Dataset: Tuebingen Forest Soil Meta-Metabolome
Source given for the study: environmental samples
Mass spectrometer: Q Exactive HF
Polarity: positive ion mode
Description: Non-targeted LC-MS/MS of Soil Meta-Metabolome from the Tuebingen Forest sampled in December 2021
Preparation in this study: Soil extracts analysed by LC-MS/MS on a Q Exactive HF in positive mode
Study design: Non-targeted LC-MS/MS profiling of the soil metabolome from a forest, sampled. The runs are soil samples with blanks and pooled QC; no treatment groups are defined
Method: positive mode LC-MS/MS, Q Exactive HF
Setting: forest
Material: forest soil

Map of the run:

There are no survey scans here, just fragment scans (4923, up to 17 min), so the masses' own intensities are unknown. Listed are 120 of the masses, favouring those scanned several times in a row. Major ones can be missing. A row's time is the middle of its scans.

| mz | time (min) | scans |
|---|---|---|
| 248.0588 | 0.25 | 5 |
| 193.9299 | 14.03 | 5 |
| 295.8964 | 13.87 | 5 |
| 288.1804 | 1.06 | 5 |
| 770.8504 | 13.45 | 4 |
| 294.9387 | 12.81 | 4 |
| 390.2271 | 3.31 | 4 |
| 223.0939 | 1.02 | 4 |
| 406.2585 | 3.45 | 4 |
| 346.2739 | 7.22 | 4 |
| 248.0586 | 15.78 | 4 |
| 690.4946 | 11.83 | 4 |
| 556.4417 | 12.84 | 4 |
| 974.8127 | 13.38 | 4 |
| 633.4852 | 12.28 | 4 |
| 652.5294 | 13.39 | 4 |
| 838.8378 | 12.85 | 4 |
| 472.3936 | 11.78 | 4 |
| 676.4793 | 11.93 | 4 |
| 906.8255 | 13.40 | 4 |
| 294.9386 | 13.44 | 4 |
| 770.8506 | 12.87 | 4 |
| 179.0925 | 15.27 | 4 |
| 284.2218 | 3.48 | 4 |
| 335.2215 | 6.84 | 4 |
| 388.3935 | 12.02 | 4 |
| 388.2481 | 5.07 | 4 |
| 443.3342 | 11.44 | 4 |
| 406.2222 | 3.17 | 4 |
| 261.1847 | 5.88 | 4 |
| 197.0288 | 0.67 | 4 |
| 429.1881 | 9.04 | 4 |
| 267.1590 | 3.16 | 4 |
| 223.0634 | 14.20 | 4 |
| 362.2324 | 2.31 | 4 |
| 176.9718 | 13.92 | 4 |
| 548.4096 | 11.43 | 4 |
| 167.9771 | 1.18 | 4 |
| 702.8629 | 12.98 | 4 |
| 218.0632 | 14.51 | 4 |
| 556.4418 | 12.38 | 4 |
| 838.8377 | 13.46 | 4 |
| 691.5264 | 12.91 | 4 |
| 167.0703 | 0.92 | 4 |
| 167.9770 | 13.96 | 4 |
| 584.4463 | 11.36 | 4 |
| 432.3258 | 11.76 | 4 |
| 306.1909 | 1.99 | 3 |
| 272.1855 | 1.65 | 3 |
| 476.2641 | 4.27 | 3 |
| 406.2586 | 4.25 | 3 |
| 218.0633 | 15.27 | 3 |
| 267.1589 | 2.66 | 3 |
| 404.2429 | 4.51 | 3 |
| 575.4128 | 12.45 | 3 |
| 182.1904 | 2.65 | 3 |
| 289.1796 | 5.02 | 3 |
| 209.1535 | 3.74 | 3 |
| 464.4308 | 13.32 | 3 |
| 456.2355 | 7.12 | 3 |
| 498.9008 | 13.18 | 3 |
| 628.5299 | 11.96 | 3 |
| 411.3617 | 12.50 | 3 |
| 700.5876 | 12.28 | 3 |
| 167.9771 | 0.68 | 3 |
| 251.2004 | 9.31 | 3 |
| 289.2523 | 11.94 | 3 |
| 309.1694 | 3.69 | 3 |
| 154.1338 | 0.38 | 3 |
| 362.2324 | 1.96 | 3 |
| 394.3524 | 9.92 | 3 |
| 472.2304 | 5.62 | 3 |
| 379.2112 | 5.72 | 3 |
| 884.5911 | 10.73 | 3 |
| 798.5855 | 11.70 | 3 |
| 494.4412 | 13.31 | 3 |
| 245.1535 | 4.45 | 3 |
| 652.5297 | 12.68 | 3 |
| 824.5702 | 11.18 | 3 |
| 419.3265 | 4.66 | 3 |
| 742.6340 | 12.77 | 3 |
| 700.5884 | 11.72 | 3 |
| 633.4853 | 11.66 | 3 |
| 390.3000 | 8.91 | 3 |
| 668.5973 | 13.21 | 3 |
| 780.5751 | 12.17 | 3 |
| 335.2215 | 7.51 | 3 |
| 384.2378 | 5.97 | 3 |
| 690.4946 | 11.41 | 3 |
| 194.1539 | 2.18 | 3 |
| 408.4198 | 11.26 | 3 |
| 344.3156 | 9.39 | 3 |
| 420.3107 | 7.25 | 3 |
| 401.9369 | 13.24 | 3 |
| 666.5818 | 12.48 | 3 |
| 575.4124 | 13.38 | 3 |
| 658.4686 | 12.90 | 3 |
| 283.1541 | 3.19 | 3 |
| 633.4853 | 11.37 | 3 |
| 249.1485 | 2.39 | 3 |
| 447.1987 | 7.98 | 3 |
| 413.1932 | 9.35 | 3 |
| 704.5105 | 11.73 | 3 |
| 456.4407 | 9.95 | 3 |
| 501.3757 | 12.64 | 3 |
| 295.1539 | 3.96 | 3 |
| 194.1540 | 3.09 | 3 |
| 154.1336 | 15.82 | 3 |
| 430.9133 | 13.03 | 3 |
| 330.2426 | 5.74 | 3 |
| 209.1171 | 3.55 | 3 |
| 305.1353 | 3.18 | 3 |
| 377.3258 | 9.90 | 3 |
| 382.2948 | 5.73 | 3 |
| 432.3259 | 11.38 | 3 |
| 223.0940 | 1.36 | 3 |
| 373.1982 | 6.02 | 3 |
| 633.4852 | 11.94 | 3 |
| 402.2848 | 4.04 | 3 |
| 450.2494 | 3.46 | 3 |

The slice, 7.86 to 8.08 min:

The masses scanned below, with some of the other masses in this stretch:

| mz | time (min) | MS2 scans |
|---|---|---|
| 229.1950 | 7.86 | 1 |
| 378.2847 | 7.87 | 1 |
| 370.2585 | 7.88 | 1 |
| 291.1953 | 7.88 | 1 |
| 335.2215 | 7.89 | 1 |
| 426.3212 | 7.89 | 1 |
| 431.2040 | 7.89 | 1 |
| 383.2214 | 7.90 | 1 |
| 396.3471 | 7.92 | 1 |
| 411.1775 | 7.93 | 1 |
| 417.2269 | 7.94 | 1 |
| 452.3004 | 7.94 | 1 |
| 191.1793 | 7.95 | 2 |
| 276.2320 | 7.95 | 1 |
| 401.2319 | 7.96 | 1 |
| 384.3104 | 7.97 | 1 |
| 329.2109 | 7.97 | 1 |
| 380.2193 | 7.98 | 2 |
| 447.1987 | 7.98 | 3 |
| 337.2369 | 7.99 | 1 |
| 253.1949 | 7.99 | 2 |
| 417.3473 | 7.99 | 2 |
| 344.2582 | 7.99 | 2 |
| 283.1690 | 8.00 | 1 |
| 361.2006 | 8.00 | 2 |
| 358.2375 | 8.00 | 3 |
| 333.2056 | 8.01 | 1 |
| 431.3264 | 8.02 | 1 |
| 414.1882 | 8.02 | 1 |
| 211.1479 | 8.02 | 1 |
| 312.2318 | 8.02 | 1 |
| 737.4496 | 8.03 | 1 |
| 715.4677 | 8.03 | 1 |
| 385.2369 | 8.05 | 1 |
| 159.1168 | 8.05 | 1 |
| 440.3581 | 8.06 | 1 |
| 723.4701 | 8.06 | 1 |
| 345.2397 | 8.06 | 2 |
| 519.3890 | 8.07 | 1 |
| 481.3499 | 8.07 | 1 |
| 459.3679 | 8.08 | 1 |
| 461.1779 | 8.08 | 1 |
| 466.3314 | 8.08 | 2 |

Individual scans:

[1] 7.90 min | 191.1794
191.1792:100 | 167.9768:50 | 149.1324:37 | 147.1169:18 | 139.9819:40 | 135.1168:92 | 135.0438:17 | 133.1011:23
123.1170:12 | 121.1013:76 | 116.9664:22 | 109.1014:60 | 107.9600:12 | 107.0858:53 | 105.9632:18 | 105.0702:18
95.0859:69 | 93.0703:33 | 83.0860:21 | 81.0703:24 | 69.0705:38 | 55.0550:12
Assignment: The ion is C14H23+.
Peak assignments: 55.0550 C4H7+; 69.0705 C5H9+; 81.0703 C6H9+; 83.0860 C6H11+; 93.0703 C7H9+ loss of C7H14; 95.0859 C7H11+ loss of C7H12; 105.0702 C8H9+ loss of C6H14; 107.0858 C8H11+ loss of C6H12; 109.1014 C8H13+ loss of C6H10; 149.1324 C11H17+ loss of C3H6; 191.1792 C14H23+ (precursor)

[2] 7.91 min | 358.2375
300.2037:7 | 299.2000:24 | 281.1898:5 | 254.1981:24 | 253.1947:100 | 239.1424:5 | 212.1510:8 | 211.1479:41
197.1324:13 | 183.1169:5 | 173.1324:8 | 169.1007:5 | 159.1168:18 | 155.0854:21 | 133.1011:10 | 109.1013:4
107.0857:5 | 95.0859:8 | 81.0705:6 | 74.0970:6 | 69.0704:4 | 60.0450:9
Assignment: The ion is C22H32NO3+. Likely class: Prenol lipids.
Peak assignments: 60.0450 C2H6NO+; 69.0704 C5H9+; 74.0970 C4H12N+; 81.0705 C6H9+; 95.0859 C7H11+; 107.0857 C8H11+; 109.1013 C8H13+; 155.0854 C12H11+; 169.1007 C13H13+; 183.1169 C14H15+; 197.1324 C15H17+; 211.1479 C16H19+; 253.1947 C19H25+; 281.1898 C20H25O+ loss of C2H7NO2

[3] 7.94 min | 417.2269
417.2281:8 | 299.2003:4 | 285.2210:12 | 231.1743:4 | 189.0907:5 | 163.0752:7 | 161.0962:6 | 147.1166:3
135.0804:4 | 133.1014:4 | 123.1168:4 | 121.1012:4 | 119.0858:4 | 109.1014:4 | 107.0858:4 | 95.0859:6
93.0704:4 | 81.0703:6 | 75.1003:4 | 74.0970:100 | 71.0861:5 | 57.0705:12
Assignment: Best ion formula, uncertain: C24H33O6+. Much of the strong signal is not assigned to this ion.

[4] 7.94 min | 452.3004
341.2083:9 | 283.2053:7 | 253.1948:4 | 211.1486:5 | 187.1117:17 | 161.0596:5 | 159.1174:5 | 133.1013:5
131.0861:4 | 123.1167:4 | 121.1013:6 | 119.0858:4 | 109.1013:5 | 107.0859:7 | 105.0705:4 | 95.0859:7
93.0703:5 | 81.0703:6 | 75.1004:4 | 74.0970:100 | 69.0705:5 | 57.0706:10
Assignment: Best ion formula, uncertain: C25H42NO6+.
Peak assignments: 57.0706 C4H9+; 69.0705 C5H9+; 81.0703 C6H9+; 93.0703 C7H9+; 95.0859 C7H11+; 107.0859 C8H11+; 109.1013 C8H13+; 161.0596 C10H9O2+; 187.1117 C13H15O+; 211.1486 C16H19+

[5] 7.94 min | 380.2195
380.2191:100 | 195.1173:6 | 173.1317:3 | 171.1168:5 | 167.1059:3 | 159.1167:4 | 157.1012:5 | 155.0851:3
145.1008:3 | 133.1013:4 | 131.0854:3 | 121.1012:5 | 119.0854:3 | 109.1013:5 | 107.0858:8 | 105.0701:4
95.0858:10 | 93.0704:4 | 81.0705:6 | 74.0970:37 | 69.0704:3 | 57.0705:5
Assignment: Ion C22H31NNaO3+, likely [M+Na]+ of C22H31NO3; structure open. Likely class: Prenol lipids. This ion alone may not settle the call.
Peak assignments: 57.0705 C4H9+; 69.0704 C5H9+; 74.0970 C4H12N+; 81.0705 C6H9+; 93.0704 C7H9+; 95.0858 C7H11+; 105.0701 C8H9+; 107.0858 C8H11+; 109.1013 C8H13+; 119.0854 C9H11+; 155.0851 C12H11+; 167.1059 C10H15O2+; 195.1173 C15H15+; 380.2191 C22H31NNaO3+ (precursor)

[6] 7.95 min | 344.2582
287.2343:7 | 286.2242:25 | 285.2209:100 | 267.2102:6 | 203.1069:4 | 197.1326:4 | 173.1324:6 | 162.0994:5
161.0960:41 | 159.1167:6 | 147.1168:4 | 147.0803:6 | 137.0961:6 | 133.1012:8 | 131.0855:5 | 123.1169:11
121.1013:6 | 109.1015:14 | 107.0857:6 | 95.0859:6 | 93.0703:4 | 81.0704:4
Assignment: The ion is C22H34NO2+.
Peak assignments: 81.0704 C6H9+; 95.0859 C7H11+; 107.0857 C8H11+; 109.1015 C8H13+; 137.0961 C9H13O+; 161.0960 C11H13O+; 197.1326 C15H17+; 267.2102 C20H27+ loss of C2H7NO2; 285.2209 C20H29O+ loss of C2H5NO

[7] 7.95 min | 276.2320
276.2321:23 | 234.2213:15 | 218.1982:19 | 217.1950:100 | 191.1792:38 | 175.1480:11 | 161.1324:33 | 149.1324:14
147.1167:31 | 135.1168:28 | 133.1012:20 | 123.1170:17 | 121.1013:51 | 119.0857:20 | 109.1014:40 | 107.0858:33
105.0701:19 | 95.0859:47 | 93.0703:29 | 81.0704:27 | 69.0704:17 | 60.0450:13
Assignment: Best ion formula, uncertain: C18H30NO+.
Peak assignments: 60.0450 C2H6NO+; 69.0704 C5H9+; 81.0704 C6H9+; 93.0703 C7H9+; 95.0859 C7H11+; 105.0701 C8H9+; 107.0858 C8H11+; 109.1014 C8H13+; 119.0857 C9H11+; 149.1324 C11H17+; 161.1324 C12H17+; 175.1480 C13H19+; 191.1792 C14H23+ loss of C4H7NO; 217.1950 C16H25+ loss of C2H5NO; 234.2213 C16H28N+ loss of C2H2O; 276.2321 C18H30NO+ (precursor)

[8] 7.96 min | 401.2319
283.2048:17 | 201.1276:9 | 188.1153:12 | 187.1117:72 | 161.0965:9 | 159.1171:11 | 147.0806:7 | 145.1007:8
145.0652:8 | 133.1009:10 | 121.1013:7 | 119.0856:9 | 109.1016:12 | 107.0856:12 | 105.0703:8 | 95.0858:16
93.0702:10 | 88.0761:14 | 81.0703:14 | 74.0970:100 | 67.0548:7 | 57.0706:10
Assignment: The ion is C24H33O5+.
Peak assignments: 57.0706 C4H9+; 67.0548 C5H7+; 81.0703 C6H9+; 93.0702 C7H9+; 95.0858 C7H11+; 105.0703 C8H9+; 107.0856 C8H11+; 109.1016 C8H13+; 119.0856 C9H11+; 145.0652 C10H9O+; 161.0965 C11H13O+; 187.1117 C13H15O+; 201.1276 C14H17O+

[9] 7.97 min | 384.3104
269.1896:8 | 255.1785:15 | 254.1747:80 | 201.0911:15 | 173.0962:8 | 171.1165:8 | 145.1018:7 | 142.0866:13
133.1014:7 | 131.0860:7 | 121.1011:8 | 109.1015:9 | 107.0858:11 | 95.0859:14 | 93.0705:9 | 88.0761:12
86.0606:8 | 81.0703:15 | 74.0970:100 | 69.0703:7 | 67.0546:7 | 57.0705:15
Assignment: Best ion formula, uncertain: C22H42NO4+.
Peak assignments: 57.0705 C4H9+; 67.0546 C5H7+; 69.0703 C5H9+; 74.0970 C4H12N+; 81.0703 C6H9+; 86.0606 C4H8NO+; 88.0761 C4H10NO+; 93.0705 C7H9+; 95.0859 C7H11+; 107.0858 C8H11+; 109.1015 C8H13+; 142.0866 C7H12NO2+; 173.0962 C12H13O+; 254.1747 C14H24NO3+

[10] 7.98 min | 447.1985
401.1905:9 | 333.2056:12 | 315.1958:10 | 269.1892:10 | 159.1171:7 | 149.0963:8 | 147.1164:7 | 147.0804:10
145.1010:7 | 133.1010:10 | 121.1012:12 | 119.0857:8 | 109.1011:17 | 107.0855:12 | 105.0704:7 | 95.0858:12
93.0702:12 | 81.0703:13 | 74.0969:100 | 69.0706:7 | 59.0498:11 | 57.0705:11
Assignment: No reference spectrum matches. No confident formula. Fragments with one fitting formula: 149.0963 C10H13O+, 119.0857 C9H11+, 109.1011 C8H13+, 107.0855 C8H11+, 105.0704 C8H9+, 95.0858 C7H11+, 93.0702 C7H9+, 81.0703 C6H9+, 74.0969 C4H12N+.

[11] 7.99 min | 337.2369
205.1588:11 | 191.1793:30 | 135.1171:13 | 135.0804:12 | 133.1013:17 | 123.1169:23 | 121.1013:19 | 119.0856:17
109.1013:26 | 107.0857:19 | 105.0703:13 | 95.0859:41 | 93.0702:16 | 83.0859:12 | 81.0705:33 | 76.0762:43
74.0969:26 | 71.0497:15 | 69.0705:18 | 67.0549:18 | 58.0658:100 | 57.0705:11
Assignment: Ion C20H33O4+, likely [M+H]+ of C20H32O4; structure open.
Candidates for C20H32O4 [M+H]+, with the chance of each: 11% CC1(C)CCCC2(C)C1CCC1(C)OC(C3(C=O)OC3CO)CC12; 89% other
Peak assignments: 57.0705 C4H9+; 67.0549 C5H7+; 69.0705 C5H9+; 71.0497 C4H7O+; 81.0705 C6H9+; 83.0859 C6H11+; 93.0702 C7H9+; 95.0859 C7H11+; 105.0703 C8H9+; 107.0857 C8H11+; 109.1013 C8H13+; 119.0856 C9H11+; 135.0804 C9H11O+; 191.1793 C14H23+; 205.1588 C14H21O+

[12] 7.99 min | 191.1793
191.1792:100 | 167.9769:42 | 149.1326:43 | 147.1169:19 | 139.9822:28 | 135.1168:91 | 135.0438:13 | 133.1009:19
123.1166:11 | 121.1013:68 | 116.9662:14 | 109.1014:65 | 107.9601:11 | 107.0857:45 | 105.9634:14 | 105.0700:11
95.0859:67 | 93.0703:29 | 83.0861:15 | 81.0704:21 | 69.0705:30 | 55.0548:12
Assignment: The ion is C14H23+.
Peak assignments: 55.0548 C4H7+; 69.0705 C5H9+; 81.0704 C6H9+; 83.0861 C6H11+; 93.0703 C7H9+ loss of C7H14; 95.0859 C7H11+ loss of C7H12; 105.0700 C8H9+ loss of C6H14; 107.0857 C8H11+ loss of C6H12; 109.1014 C8H13+ loss of C6H10; 149.1326 C11H17+ loss of C3H6; 191.1792 C14H23+ (precursor)

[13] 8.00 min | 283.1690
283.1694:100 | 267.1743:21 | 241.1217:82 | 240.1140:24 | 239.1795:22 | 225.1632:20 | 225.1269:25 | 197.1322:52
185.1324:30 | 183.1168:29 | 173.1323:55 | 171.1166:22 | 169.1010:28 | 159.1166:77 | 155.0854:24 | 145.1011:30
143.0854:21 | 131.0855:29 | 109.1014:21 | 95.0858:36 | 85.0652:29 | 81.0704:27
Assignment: The ion is C19H23O2+.
Peak assignments: 81.0704 C6H9+; 85.0652 C5H9O+; 95.0858 C7H11+; 109.1014 C8H13+; 143.0854 C11H11+; 155.0854 C12H11+; 169.1010 C13H13+; 183.1168 C14H15+; 185.1324 C14H17+ loss of C5H6O2; 197.1322 C15H17+ loss of C4H6O2; 225.1269 C16H17O+ loss of C3H6O; 225.1632 C17H21+ loss of C2H2O2; 239.1795 C18H23+ loss of CO2; 240.1140 C16H16O2+•; 241.1217 C16H17O2+ loss of C3H6; 283.1694 C19H23O2+ (precursor)

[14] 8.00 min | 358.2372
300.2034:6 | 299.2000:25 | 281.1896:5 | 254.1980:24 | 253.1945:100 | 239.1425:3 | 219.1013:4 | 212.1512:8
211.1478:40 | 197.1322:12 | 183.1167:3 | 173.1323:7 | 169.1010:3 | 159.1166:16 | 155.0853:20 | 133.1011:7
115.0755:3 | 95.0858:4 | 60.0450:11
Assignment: Ion C22H32NO3+, likely [M+H]+ of C22H31NO3; structure open. Likely class: Prenol lipids.
Candidates for C22H31NO3 [M+H]+, with the chance of each: 12% CC(=O)NC1CC2C(C)(C(=O)O)CCCC2(C)c2ccc(C(C)C)cc21 (in silico); 88% other
Peak assignments: 60.0450 C2H6NO+; 155.0853 C12H11+; 197.1322 C15H17+; 211.1478 C16H19+; 253.1945 C19H25+; 281.1896 C20H25O+ loss of C2H7NO2

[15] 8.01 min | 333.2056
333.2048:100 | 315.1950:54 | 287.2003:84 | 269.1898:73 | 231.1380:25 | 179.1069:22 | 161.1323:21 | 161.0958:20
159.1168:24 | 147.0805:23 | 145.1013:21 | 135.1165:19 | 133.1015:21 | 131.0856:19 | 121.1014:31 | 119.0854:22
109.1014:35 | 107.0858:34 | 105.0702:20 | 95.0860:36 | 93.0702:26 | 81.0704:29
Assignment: Ion C20H29O4+, likely [M+H]+ of C20H28O4; structure open.
Peak assignments: 81.0704 C6H9+; 93.0702 C7H9+; 95.0860 C7H11+; 105.0702 C8H9+; 107.0858 C8H11+; 109.1014 C8H13+; 119.0854 C9H11+; 161.0958 C11H13O+; 161.1323 C12H17+; 179.1069 C11H15O2+; 231.1380 C15H19O2+; 269.1898 C19H25O+ loss of CH2O2 + H2O; 287.2003 C19H27O2+ loss of CH2O2; 315.1950 C20H27O3+ loss of H2O; 333.2048 C20H29O4+ (precursor)

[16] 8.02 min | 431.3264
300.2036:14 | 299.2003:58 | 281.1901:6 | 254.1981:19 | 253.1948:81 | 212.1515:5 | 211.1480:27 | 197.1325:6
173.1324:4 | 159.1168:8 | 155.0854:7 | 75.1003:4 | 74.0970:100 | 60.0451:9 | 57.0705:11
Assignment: Best ion formula, uncertain: C26H43N2O3+.
Peak assignments: 57.0705 C4H9+; 60.0451 C2H6NO+; 74.0970 C4H12N+; 155.0854 C12H11+; 197.1325 C15H17+; 211.1480 C16H19+; 253.1948 C19H25+; 299.2003 C20H27O2+

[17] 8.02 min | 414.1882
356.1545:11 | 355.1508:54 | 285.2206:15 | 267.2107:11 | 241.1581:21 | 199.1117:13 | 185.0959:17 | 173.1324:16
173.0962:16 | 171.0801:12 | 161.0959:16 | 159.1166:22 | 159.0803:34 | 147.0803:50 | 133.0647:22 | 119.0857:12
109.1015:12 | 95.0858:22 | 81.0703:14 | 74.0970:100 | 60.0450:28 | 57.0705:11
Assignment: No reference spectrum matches. No confident formula. Fragments with one fitting formula: 161.0959 C11H13O+, 159.0803 C11H11O+, 133.0647 C9H9O+, 119.0857 C9H11+, 109.1015 C8H13+, 95.0858 C7H11+, 81.0703 C6H9+, 74.0970 C4H12N+.

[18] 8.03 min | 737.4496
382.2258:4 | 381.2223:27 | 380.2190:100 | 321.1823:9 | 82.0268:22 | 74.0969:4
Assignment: Comes out with scan 5, and the two masses fit one molecule, C22H31NO3, as [M+Na]+ there and [2M+Na]+ here. So this ion is probably C44H62N2NaO6+.
Peak assignments: 74.0969 C4H12N+; 82.0268 C2H5NNaO+; 380.2190 C21H32O6+•

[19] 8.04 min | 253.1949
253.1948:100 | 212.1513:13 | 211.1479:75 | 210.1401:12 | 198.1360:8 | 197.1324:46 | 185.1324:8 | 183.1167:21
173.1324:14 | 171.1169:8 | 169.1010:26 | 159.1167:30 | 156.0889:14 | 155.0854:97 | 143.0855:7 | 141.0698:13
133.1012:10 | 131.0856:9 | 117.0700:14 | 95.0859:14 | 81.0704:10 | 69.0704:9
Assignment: The ion is C19H25+.
Peak assignments: 69.0704 C5H9+; 81.0704 C6H9+; 95.0859 C7H11+; 117.0700 C9H9+; 141.0698 C11H9+; 143.0855 C11H11+; 155.0854 C12H11+ loss of C7H14; 169.1010 C13H13+ loss of C6H12; 183.1167 C14H15+ loss of C5H10; 185.1324 C14H17+ loss of C5H8; 197.1324 C15H17+ loss of C4H8; 210.1401 C16H18+•; 211.1479 C16H19+ loss of C3H6; 253.1948 C19H25+ (precursor)

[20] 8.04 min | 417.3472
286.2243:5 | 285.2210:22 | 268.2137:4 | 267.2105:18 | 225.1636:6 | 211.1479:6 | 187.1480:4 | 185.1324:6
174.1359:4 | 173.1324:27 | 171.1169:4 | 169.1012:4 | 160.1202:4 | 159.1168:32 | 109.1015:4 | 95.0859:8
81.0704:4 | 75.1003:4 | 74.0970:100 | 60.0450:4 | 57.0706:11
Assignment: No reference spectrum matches. Ranked ion formulas (unconfirmed): C26H45N2O2+, score 0.73. The first would be C26H44N2O2 as [M+H]+. Under C26H45N2O2+: assigned product ions: 285.2210 C20H29O+, 225.1636 C17H21+, 211.1479 C16H19+, 185.1324 C14H17+, 169.1012 C13H13+, 109.1015 C8H13+, 95.0859 C7H11+, 81.0704 C6H9+, 74.0970 C4H12N+, 57.0706 C4H9+.

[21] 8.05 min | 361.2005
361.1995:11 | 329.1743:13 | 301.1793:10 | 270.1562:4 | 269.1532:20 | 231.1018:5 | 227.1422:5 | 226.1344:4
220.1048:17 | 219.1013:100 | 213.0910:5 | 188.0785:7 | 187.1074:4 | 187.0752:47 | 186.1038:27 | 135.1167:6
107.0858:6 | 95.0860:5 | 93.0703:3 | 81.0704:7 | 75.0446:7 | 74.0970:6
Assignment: Ion C21H29O5+, likely [M+H]+ of C21H28O5; structure open.
Candidates for C21H28O5 [M+H]+, with the chance of each: 41% COC(=O)c1cc2c(cc1OC)C1(C)CCCC(C)(C(=O)OC)C1CC2; 10% COC(=O)C1(C)CCCC2(C)c3cc(OC)c(OC(C)=O)cc3CCC12; 5% COC(=O)C1(C)CCCC2(C)c3cc(OCCC(=O)O)ccc3CCC12; 44% other
Peak assignments: 75.0446 C3H7O2+; 81.0704 C6H9+; 95.0860 C7H11+; 107.0858 C8H11+; 186.1038 C13H14O+•; 187.0752 C12H11O2+; 213.0910 C14H13O2+; 219.1013 C13H15O3+; 231.1018 C14H15O3+; 269.1532 C18H21O2+ loss of C3H8O3; 329.1743 C20H25O4+ loss of CH4O; 361.1995 C21H29O5+ (precursor)

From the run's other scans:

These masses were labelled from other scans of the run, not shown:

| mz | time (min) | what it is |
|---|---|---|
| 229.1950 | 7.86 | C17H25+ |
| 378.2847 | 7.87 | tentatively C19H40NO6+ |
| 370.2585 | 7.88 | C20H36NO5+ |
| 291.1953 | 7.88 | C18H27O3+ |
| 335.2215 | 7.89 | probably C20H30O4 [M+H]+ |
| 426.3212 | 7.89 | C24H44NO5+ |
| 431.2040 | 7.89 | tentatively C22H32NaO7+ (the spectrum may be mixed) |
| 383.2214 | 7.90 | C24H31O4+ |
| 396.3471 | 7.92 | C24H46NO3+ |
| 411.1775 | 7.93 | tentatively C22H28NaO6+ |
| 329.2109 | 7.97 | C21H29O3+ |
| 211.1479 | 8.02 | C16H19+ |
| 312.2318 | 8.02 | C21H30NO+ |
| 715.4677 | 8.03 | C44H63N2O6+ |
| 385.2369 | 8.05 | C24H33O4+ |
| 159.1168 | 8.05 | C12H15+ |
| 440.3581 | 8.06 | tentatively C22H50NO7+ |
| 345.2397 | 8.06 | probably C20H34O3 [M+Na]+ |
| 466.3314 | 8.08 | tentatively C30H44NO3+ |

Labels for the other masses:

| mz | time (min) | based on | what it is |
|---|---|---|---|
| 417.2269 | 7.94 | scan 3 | tentatively C24H33O6+ (the spectrum may be mixed) |
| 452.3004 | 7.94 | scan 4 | tentatively C25H42NO6+ |
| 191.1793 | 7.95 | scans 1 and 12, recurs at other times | C14H23+ (perhaps background, or a peak's tail) |
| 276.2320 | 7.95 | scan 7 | tentatively C18H30NO+ |
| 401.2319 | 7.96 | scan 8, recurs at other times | C24H33O5+ (perhaps background, or a peak's tail) |
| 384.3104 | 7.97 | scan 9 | tentatively C22H42NO4+ |
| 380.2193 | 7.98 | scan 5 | probably C22H31NO3 [M+Na]+ |
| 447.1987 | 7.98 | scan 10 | no label |
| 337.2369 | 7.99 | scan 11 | probably C20H32O4 [M+H]+ |
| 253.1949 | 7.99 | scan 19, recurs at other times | C19H25+ (perhaps background, or a peak's tail) |
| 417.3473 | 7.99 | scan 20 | no label |
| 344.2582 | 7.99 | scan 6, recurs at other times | C22H34NO2+ (perhaps background, or a peak's tail) |
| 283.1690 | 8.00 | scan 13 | C19H23O2+ |
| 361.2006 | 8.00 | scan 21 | probably C21H28O5 [M+H]+ |
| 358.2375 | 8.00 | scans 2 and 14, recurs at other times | probably C22H31NO3 [M+H]+ (perhaps background, or a peak's tail) |
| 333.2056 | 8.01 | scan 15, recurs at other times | probably C20H28O4 [M+H]+ (perhaps background, or a peak's tail) |
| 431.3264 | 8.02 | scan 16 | tentatively C26H43N2O3+ |
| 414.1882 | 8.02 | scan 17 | no label |
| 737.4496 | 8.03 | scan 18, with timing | probably [2M+Na]+ of the molecule that gives 380.2193 (C22H31NO3) |
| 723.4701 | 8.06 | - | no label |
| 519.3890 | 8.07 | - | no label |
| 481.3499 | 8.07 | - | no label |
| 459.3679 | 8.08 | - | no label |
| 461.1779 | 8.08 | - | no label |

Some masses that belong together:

- At 7.98 min, 2 masses probably come from one molecule, C22H31NO3: 380.2193 [M+Na]+ and 737.4496 [2M+Na]+.